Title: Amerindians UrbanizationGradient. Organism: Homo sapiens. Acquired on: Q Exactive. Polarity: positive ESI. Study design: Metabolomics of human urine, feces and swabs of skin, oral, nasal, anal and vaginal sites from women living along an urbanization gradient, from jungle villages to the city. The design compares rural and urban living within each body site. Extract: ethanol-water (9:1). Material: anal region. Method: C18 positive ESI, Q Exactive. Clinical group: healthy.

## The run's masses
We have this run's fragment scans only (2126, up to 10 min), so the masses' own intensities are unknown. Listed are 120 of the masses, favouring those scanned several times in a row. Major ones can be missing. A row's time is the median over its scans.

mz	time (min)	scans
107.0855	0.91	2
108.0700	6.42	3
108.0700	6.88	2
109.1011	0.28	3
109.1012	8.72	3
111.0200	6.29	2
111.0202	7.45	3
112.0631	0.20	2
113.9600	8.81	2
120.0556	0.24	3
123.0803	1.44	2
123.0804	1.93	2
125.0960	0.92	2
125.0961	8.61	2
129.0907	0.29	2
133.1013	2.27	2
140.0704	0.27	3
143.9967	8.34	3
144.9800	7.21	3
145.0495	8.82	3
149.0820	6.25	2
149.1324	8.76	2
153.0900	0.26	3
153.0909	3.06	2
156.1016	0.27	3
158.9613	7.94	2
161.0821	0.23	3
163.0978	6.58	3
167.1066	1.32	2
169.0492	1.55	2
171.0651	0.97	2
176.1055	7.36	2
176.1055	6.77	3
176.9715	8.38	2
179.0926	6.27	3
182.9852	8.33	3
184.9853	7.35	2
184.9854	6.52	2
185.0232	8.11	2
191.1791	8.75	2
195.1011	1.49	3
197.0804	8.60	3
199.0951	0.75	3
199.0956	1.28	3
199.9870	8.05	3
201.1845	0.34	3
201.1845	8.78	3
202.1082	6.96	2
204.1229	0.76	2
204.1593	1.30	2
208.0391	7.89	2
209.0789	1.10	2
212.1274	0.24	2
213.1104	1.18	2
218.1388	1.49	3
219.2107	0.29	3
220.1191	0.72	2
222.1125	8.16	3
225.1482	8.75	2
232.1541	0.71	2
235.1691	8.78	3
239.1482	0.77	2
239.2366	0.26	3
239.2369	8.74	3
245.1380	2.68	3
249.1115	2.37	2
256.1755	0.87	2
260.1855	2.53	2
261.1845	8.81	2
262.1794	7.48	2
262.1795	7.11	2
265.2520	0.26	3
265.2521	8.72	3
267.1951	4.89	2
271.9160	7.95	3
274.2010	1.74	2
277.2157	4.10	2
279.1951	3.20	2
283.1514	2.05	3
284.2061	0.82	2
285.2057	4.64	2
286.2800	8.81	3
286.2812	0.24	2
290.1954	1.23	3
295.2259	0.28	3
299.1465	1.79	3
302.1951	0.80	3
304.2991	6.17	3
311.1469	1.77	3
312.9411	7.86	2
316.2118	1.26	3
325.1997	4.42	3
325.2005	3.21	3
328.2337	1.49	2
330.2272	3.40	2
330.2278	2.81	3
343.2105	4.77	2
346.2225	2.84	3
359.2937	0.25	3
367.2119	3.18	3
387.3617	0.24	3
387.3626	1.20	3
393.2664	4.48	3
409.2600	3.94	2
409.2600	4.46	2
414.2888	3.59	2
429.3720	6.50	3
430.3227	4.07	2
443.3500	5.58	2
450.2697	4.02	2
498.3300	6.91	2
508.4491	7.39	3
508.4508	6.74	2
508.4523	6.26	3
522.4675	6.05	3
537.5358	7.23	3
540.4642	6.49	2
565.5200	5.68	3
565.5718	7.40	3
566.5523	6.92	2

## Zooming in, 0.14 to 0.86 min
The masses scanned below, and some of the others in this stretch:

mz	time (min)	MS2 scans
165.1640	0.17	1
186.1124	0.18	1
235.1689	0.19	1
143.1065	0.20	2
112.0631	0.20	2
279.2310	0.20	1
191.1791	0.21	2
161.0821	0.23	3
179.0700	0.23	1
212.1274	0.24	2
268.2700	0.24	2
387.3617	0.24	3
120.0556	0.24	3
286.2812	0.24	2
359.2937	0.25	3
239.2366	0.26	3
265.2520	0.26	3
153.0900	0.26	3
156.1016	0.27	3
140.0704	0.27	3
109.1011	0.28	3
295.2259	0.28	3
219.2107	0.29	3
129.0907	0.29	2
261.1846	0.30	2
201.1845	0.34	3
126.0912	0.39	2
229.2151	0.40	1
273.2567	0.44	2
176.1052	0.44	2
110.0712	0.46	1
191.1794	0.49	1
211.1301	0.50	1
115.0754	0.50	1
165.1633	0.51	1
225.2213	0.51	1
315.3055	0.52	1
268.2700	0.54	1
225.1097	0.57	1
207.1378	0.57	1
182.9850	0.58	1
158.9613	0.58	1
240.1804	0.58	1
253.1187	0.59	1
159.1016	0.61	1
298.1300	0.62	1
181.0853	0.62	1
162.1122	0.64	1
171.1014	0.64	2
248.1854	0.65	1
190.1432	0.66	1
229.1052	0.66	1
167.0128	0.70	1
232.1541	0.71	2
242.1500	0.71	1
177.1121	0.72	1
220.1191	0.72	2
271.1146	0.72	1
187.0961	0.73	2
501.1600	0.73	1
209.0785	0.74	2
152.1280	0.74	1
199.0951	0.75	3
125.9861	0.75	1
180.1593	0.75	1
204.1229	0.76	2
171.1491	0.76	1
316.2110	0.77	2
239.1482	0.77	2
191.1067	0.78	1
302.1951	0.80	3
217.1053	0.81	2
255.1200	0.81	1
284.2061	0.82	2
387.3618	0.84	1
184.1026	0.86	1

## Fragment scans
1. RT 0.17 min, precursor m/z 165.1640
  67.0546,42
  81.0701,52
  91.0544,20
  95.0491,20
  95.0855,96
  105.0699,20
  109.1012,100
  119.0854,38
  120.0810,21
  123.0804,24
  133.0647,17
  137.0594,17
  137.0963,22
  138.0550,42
Losses from the precursor: C4H8 to 109.1012. Low-mass fragments fit 109.1012 C8H13+, 95.0855 C7H11+, 81.0701 C6H9+, 67.0546 C5H7+. Candidate ion formulas, none certain: C12H21+, score 0.34. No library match.

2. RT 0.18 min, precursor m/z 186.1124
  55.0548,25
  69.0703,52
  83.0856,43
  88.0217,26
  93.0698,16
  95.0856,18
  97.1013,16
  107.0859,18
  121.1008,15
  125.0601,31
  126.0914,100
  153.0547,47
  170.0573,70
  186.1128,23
Ion formula probably C9H16NO3+. (p = 0.78).
Peak formulas, by exact mass: m/z 186.1128 C9H16NO3+ precursor; m/z 126.0914 C7H12NO+ (loss of C2H4O2); m/z 125.0601 C7H9O2+ (loss of C2H7NO); m/z 107.0859 C8H11+ (loss of CH5NO3); m/z 97.1013 C7H13+ (loss of C2H3NO3); m/z 95.0856 C7H11+ (loss of C2H5NO3); m/z 93.0698 C7H9+ (loss of C2H7NO3); m/z 83.0856 C6H11+ (loss of C3H5NO3); m/z 69.0703 C5H9+ (loss of C4H7NO3); m/z 55.0548 C4H7+ (loss of C5H9NO3)

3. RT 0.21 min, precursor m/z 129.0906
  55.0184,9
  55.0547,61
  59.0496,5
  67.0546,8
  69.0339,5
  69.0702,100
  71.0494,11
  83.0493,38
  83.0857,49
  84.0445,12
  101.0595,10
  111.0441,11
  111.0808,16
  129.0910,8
C7H13O2+; most likely C7H12O2 as [M+H]+. No structure assigned. (p = 0.89).
Peak formulas, by exact mass: m/z 129.0910 C7H13O2+ precursor; m/z 111.0808 C7H11O+ (loss of H2O); m/z 101.0595 C5H9O2+ (loss of C2H4); m/z 83.0857 C6H11+ (loss of CH2O2); m/z 83.0493 C5H7O+ (loss of C2H6O); m/z 71.0494 C4H7O+ (loss of C3H6O); m/z 69.0702 C5H9+ (loss of C2H4O2); m/z 69.0339 C4H5O+ (loss of C3H8O); m/z 67.0546 C5H7+ (loss of C2H6O2); m/z 59.0496 C3H7O+ (loss of C4H6O); m/z 55.0547 C4H7+ (loss of C3H6O2); m/z 55.0184 C3H3O+ (loss of C4H10O)

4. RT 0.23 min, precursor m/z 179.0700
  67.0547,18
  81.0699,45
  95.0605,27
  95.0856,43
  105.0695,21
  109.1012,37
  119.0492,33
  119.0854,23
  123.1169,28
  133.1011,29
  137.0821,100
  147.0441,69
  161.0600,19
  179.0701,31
Composition C10H11O3+; not identified further. (p = 1.00).
Peak formulas, by exact mass: m/z 179.0701 C10H11O3+ precursor; m/z 161.0600 C10H9O2+ (loss of H2O); m/z 147.0441 C9H7O2+ (loss of CH4O); m/z 119.0492 C8H7O+ (loss of C2H4O2); m/z 105.0695 C8H9+ (loss of C2H2O3); m/z 95.0856 C7H11+ (loss of C3O3); m/z 81.0699 C6H9+ (loss of C4H2O3); m/z 67.0547 C5H7+ (loss of C5H4O3)

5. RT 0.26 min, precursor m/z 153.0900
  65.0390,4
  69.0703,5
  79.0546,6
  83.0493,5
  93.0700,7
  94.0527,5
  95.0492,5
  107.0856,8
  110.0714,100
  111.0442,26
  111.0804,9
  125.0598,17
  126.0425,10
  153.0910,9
C9H13O2+; most likely C9H12O2 as [M+H]+. No structure assigned.

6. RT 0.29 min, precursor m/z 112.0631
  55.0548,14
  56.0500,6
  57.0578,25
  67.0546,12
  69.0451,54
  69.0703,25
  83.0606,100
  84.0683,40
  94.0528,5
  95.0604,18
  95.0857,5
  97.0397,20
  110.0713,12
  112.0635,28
Losses from the precursor: CO to 84.0683. Low-mass fragments fit 97.0397 C4H5N2O+, 95.0604 C5H7N2+, 83.0606 C4H7N2+, 69.0451 C3H5N2+, 67.0546 C5H7+, 56.0500 C3H6N+, 55.0548 C4H7+. No formula scored well. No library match.

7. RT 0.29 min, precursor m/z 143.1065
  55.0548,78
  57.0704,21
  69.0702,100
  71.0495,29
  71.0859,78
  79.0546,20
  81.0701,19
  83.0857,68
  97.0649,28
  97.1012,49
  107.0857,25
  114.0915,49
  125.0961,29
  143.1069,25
C8H15O2+; most likely C8H14O2 as [M+H]+. No structure assigned. (p = 0.80).
Chance of each structure for C8H14O2 [M+H]+: CCCC1CCCC(=O)O1 10%; none of these 90%
Peak formulas, by exact mass: m/z 143.1069 C8H15O2+ precursor; m/z 107.0857 C8H11+ (loss of 2 H2O); m/z 97.1012 C7H13+ (loss of CH2O2); m/z 97.0649 C6H9O+ (loss of C2H6O); m/z 83.0857 C6H11+ (loss of C2H4O2); m/z 81.0701 C6H9+ (loss of C2H6O2); m/z 79.0546 C6H7+; m/z 71.0859 C5H11+ (loss of C3H4O2); m/z 71.0495 C4H7O+ (loss of C4H8O); m/z 69.0702 C5H9+ (loss of C3H6O2); m/z 57.0704 C4H9+ (loss of C4H6O2); m/z 55.0548 C4H7+ (loss of C4H8O2)

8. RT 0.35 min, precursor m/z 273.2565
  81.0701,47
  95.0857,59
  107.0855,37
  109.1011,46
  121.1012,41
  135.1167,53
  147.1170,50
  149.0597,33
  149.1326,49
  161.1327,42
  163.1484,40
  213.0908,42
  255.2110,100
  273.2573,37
Composition C20H33+; not identified further. (p = 1.00).
Peak formulas, by exact mass: m/z 273.2573 C20H33+ precursor; m/z 163.1484 C12H19+ (loss of C8H14); m/z 161.1327 C12H17+ (loss of C8H16); m/z 149.1326 C11H17+ (loss of C9H16); m/z 147.1170 C11H15+ (loss of C9H18); m/z 135.1167 C10H15+ (loss of C10H18); m/z 109.1011 C8H13+ (loss of C12H20); m/z 107.0855 C8H11+ (loss of C12H22); m/z 95.0857 C7H11+ (loss of C13H22); m/z 81.0701 C6H9+ (loss of C14H24)

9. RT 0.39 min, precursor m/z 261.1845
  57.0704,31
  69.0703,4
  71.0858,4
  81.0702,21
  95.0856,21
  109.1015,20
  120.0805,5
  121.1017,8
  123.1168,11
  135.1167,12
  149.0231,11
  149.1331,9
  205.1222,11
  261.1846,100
Losses from the precursor: C4H8 to 205.1222. Low-mass fragments fit 149.1331 C11H17+, 135.1167 C10H15+, 123.1168 C9H15+, 109.1015 C8H13+, 95.0856 C7H11+, 81.0702 C6H9+, 71.0858 C5H11+, 69.0703 C5H9+, 57.0704 C4H9+. No formula scored well. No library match.

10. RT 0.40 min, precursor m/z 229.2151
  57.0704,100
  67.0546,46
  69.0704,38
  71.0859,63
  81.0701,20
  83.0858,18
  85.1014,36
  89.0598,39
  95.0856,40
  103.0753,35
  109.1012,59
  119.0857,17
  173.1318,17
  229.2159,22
C14H29O2+; most likely C14H28O2 as [M+H]+. No structure assigned. (p = 0.96).
Peak formulas, by exact mass: m/z 229.2159 C14H29O2+ precursor; m/z 109.1012 C8H13+; m/z 103.0753 C5H11O2+ (loss of C9H18); m/z 95.0856 C7H11+; m/z 85.1014 C6H13+ (loss of C8H16O2); m/z 83.0858 C6H11+ (loss of C8H18O2); m/z 81.0701 C6H9+; m/z 71.0859 C5H11+ (loss of C9H18O2); m/z 69.0704 C5H9+ (loss of C9H20O2); m/z 67.0546 C5H7+; m/z 57.0704 C4H9+ (loss of C10H20O2)

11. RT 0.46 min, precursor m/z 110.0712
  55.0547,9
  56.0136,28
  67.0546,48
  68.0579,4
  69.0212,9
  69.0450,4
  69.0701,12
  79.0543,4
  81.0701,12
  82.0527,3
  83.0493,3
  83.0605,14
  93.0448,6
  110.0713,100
C5H8N3+; most likely C5H7N3 as [M+H]+. No structure assigned.

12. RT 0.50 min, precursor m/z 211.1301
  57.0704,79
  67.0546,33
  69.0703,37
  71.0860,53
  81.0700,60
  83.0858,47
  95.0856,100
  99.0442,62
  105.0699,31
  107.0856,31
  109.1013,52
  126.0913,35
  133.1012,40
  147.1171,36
Low-mass fragments fit 83.0858 C6H11+, 71.0860 C5H11+, 69.0703 C5H9+, 57.0704 C4H9+. No formula scored well. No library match.

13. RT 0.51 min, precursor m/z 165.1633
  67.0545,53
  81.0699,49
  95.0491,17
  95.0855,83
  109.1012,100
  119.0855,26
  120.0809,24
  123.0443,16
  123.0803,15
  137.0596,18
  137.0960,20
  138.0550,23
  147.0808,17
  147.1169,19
Losses from the precursor: C4H8 to 109.1012. Low-mass fragments fit 109.1012 C8H13+, 95.0855 C7H11+, 81.0699 C6H9+, 67.0545 C5H7+. Candidate ion formulas, none certain: C12H21+, score 0.26. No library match.

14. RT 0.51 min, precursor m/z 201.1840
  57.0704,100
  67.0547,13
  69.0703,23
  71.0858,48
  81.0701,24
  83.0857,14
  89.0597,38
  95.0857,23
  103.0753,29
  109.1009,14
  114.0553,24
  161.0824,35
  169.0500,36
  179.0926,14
[M+H]+ of C12H24O2; a weak lead is Dodecanoic acid, CCCCCCCCCCCC(=O)O or something close to it. (p = 0.66). Class: Fatty Acyls.
Chance of each structure for C12H24O2 [M+H]+: Dodecanoic acid, CCCCCCCCCCCC(=O)O 29%; none of these 71%
Peak formulas, by exact mass: m/z 109.1009 C8H13+; m/z 103.0753 C5H11O2+ (loss of C7H14); m/z 95.0857 C7H11+; m/z 83.0857 C6H11+ (loss of C6H14O2); m/z 81.0701 C6H9+; m/z 71.0858 C5H11+ (loss of C7H14O2); m/z 69.0703 C5H9+ (loss of C7H16O2); m/z 67.0547 C5H7+; m/z 57.0704 C4H9+ (loss of C8H16O2)

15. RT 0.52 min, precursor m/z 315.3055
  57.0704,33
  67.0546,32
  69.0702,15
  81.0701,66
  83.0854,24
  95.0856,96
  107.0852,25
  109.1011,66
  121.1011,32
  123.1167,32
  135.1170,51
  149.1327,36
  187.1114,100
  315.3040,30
Low-mass fragments fit 149.1327 C11H17+, 135.1170 C10H15+, 123.1167 C9H15+, 109.1011 C8H13+, 107.0852 C8H11+, 95.0856 C7H11+, 83.0854 C6H11+, 81.0701 C6H9+, 69.0702 C5H9+, 67.0546 C5H7+, 57.0704 C4H9+. No formula scored well. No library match.

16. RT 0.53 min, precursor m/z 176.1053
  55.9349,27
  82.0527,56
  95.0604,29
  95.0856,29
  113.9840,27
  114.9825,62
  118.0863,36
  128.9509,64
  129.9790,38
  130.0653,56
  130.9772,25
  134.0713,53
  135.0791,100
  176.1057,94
Low-mass fragments fit 130.0653 C9H8N+, 95.0856 C7H11+. Often a marker: 130.0653 (indole methylene); isomers are possible. No formula scored well. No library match.

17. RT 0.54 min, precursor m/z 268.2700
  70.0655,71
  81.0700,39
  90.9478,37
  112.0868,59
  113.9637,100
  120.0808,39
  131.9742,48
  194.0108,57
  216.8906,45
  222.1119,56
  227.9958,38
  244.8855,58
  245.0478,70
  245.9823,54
No formula scored well. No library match.

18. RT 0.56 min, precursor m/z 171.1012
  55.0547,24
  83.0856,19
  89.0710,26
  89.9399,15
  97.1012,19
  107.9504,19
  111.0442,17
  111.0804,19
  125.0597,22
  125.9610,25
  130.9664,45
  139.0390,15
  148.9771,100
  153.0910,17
C9H15O3+; most likely C9H14O3 as [M+H]+. No structure assigned. Much of the strong signal is not assigned to this ion.

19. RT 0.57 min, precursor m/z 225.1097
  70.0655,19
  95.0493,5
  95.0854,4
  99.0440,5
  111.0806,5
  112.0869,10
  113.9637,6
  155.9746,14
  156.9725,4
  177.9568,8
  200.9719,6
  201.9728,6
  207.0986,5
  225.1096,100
Losses from the precursor: H2O to 207.0986. Low-mass fragments fit 95.0854 C7H11+, 70.0655 C4H8N+. Often a marker: 70.0655 (proline immonium); isomers are possible. No formula scored well. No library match.

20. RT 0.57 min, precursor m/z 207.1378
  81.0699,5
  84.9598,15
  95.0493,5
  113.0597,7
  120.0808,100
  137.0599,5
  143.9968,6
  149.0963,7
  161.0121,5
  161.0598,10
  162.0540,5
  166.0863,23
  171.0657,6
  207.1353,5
Low-mass fragments fit 81.0699 C6H9+. No formula scored well. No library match.

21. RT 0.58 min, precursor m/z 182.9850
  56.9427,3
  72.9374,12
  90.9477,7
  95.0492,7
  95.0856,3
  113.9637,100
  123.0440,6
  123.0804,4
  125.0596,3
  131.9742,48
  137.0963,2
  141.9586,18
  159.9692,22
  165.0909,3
Likely inorganic or metal-containing ion. (p = 0.80)

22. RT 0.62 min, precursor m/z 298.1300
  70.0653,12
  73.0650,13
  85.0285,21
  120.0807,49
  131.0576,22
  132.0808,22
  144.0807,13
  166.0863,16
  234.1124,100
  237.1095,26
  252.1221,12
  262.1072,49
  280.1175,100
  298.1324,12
C14H20NO6+; most likely C14H19NO6 as [M+H]+. No structure assigned. (p = 0.94). Class: Carboxylic acids and derivatives.
Chance of each structure for C14H19NO6 [M+H]+: O=C(O)C(Cc1ccccc1)NCC1(O)OCC(O)C1O 24%; O=C(O)C(Cc1ccccc1)NCC(=O)C(O)C(O)CO 19%; none of these 57%
Peak formulas, by exact mass: m/z 280.1175 C14H18NO5+ (loss of H2O); m/z 262.1072 C14H16NO4+ (loss of 2 H2O); m/z 252.1221 C13H18NO4+ (loss of CH2O2); m/z 234.1124 C13H16NO3+ (loss of CH2O2 + H2O); m/z 166.0863 C9H12NO2+ (loss of C5H8O4); m/z 144.0807 C10H10N+ (loss of C4H10O6); m/z 132.0808 C9H10N+ (loss of C5H10O6); m/z 120.0807 C8H10N+ (loss of C6H10O6); m/z 85.0285 C4H5O2+; m/z 73.0650 C4H9O+; m/z 70.0653 C4H8N+

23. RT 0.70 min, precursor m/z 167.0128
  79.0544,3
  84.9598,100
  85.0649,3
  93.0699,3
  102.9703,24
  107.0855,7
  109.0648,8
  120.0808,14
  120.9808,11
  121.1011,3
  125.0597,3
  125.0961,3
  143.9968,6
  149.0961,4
Likely inorganic or metal-containing ion. (p = 0.80)

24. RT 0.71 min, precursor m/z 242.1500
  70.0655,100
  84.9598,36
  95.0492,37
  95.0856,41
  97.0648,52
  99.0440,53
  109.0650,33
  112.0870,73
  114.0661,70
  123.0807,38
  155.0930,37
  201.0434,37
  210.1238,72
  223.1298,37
Composition C11H20N3O3+; not identified further. A better scan would help confirm this. (p = 0.91).
Peak formulas, by exact mass: m/z 210.1238 C10H16N3O2+ (loss of CH4O); m/z 114.0661 C4H8N3O+ (loss of C7H12O2); m/z 112.0870 C5H10N3+ (loss of C6H10O3); m/z 109.0650 C7H9O+ (loss of C4H11N3O2); m/z 99.0440 C5H7O2+ (loss of C6H13N3O); m/z 97.0648 C6H9O+ (loss of C5H11N3O2); m/z 95.0856 C7H11+ (loss of C4H9N3O3); m/z 95.0492 C6H7O+ (loss of C5H13N3O2); m/z 70.0655 C4H8N+ (loss of C7H12N2O3)

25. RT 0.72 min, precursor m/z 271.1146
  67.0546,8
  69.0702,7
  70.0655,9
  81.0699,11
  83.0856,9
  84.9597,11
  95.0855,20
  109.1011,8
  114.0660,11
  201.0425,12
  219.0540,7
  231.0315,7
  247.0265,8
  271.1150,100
Low-mass fragments fit 109.1011 C8H13+, 95.0855 C7H11+, 83.0856 C6H11+, 81.0699 C6H9+, 70.0655 C4H8N+, 69.0702 C5H9+, 67.0546 C5H7+. Often a marker: 70.0655 (proline immonium); isomers are possible. No formula scored well. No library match.

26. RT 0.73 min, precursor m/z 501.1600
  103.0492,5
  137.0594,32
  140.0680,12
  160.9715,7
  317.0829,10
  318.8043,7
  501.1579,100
[M+Na]+ of C20H30O13; a weak lead is Kelampayoside A, COc1cc(OC2OC(COC3OCC(O)(CO)C3O)C(O)C(O)C2O)cc(OC)c1OC or something close to it. (p = 0.63).
Chance of each structure for C20H30O13 [M+Na]+: Kelampayoside A, COc1cc(OC2OC(COC3OCC(O)(CO)C3O)C(O)C(O)C2O)cc(OC)c1OC 14%; COc1cc(OC2OC(COC3OCC(O)C(O)C3O)C(O)C(O)C2O)cc(OC)c1OC 4%; none of these 82%
Peak formulas, by exact mass: m/z 501.1579 C20H30NaO13+ precursor; m/z 317.0829 C11H18NaO9+ (loss of C9H12O4); m/z 160.9715 C4HO7+; m/z 137.0594 C8H9O2+

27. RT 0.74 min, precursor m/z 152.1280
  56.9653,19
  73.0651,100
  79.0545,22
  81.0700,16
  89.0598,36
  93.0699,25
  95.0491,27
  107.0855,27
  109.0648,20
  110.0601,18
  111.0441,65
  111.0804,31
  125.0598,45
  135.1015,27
[M+NH4]+ of C6H14O3; best candidate, uncertain: 2-(2-Ethoxyethoxy)ethanol, CCOCCOCCO. Much of the strong signal is not assigned to this ion.

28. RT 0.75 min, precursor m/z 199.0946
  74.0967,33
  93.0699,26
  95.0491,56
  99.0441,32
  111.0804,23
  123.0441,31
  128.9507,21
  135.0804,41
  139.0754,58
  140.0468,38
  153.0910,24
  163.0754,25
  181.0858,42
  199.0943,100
Low-mass fragments fit 93.0699 C7H9+. No formula scored well. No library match.

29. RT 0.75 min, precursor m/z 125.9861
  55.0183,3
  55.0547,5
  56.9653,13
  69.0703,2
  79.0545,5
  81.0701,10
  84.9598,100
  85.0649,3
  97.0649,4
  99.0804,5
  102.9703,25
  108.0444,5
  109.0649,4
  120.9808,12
Probably not a sample metabolite as such: calcium adduct ion, CaC3H4NO2+. (p = 0.65)

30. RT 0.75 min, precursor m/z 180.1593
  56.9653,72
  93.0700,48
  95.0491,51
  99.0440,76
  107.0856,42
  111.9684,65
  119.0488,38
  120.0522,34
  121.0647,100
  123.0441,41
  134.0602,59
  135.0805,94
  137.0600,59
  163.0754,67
Ion formula probably C8H22NO3+. This ion alone may not settle the call. Much of the strong signal is not assigned to this ion.

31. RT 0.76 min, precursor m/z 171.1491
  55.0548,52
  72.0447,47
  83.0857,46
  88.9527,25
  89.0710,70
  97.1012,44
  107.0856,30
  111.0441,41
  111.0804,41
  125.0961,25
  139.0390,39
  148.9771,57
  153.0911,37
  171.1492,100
C9H19N2O+; most likely C9H18N2O as [M+H]+. No structure assigned. A better scan would help confirm this. (p = 0.92).
Chance of each structure for C9H18N2O [M+H]+: 3-Cyclohexyl-1,1-dimethylurea, CN(C)C(=O)NC1CCCCC1 11%; none of these 89%
Peak formulas, by exact mass: m/z 171.1492 C9H19N2O+ precursor; m/z 111.0804 C7H11O+ (loss of C2H8N2); m/z 107.0856 C8H11+; m/z 97.1012 C7H13+ (loss of C2H6N2O); m/z 89.0710 C3H9N2O+ (loss of C6H10); m/z 83.0857 C6H11+ (loss of C3H8N2O); m/z 72.0447 C3H6NO+ (loss of C6H13N); m/z 55.0548 C4H7+ (loss of C5H12N2O)

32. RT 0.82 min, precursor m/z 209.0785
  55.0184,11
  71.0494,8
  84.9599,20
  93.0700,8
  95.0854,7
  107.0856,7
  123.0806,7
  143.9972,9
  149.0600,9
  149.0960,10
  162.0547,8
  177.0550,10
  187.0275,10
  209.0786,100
Composition C9H14NaO4+; not identified further. This ion alone may not settle the call.

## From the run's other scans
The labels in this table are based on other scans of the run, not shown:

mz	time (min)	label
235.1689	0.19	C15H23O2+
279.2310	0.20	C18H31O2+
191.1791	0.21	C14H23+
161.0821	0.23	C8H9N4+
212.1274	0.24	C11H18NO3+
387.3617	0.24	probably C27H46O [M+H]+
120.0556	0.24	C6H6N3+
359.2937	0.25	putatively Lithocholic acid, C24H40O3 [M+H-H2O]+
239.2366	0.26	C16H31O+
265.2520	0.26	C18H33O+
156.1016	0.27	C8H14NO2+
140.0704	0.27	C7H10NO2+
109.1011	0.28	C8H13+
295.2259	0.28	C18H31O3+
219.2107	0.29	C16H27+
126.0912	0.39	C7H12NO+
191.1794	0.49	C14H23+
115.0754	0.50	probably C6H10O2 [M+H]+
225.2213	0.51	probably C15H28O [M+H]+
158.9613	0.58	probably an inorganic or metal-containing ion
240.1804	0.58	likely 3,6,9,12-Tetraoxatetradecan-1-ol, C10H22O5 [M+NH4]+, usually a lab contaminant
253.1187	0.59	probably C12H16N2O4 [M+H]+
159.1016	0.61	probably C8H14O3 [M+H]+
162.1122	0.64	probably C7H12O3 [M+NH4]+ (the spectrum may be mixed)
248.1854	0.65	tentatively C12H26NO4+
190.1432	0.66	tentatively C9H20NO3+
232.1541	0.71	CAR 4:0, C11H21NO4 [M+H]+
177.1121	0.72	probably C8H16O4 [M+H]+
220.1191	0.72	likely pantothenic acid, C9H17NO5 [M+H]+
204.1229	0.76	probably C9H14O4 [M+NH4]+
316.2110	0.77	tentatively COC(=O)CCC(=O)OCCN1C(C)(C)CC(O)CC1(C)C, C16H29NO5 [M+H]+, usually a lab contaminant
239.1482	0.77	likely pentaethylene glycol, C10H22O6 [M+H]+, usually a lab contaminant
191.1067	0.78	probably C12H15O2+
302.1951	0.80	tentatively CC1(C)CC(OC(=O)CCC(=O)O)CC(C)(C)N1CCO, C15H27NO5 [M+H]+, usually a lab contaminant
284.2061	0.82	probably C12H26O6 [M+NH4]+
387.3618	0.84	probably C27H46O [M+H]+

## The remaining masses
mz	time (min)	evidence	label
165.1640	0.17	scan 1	unlabelled
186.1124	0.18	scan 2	tentatively C9H16NO3+
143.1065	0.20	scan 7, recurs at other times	probably C8H14O2 [M+H]+ (perhaps background, or a peak's tail)
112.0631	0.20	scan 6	unlabelled
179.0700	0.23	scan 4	C10H11O3+
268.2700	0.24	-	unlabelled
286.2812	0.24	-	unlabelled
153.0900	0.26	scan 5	probably C9H12O2 [M+H]+
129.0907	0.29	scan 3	probably C7H12O2 [M+H]+
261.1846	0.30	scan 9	unlabelled
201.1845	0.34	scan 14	tentatively Dodecanoic acid or an isomer, C12H24O2 [M+H]+
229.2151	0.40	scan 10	probably C14H28O2 [M+H]+
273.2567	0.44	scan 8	C20H33+
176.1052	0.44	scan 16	unlabelled
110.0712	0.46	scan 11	probably C5H7N3 [M+H]+
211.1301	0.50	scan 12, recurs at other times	unlabelled (perhaps background, or a peak's tail)
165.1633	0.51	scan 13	unlabelled
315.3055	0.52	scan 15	unlabelled
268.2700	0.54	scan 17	unlabelled
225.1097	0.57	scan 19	unlabelled
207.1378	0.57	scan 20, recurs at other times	unlabelled (perhaps background, or a peak's tail)
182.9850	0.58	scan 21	probably an inorganic or metal-containing ion
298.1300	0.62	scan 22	probably C14H19NO6 [M+H]+
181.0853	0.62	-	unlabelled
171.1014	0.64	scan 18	probably C9H14O3 [M+H]+ (the spectrum may be mixed)
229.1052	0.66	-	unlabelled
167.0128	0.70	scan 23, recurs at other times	probably an inorganic or metal-containing ion (perhaps background, or a peak's tail)
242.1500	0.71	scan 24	probably C11H20N3O3+
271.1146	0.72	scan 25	unlabelled
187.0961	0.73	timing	probably [M+H]+ of the molecule that gives 204.1229 (C9H14O4)
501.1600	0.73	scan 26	tentatively Kelampayoside A or an isomer, C20H30O13 [M+Na]+
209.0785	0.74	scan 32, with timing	probably [M+Na]+ of the molecule that gives 204.1229 (C9H14O4)
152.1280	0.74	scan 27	tentatively 2-(2-Ethoxyethoxy)ethanol, C6H14O3 [M+NH4]+ (the spectrum may be mixed), usually a lab contaminant
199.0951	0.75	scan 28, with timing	probably [M+Na]+ of the molecule that gives 177.1121 (C8H16O4)
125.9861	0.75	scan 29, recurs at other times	probably a calcium adduct ion (perhaps background, or a peak's tail)
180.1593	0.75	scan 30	tentatively C8H22NO3+ (the spectrum may be mixed)
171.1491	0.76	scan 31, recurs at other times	probably C9H18N2O [M+H]+ (perhaps background, or a peak's tail)
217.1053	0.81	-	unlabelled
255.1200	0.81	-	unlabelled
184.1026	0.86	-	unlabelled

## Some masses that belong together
- At 0.72 min, 2 masses probably come from one molecule, C8H16O4: 177.1121 [M+H]+ and 199.0951 [M+Na]+.
- At 0.76 min, 3 masses probably come from one molecule, C9H14O4: 204.1229 [M+NH4]+, 187.0961 [M+H]+ and 209.0785 [M+Na]+.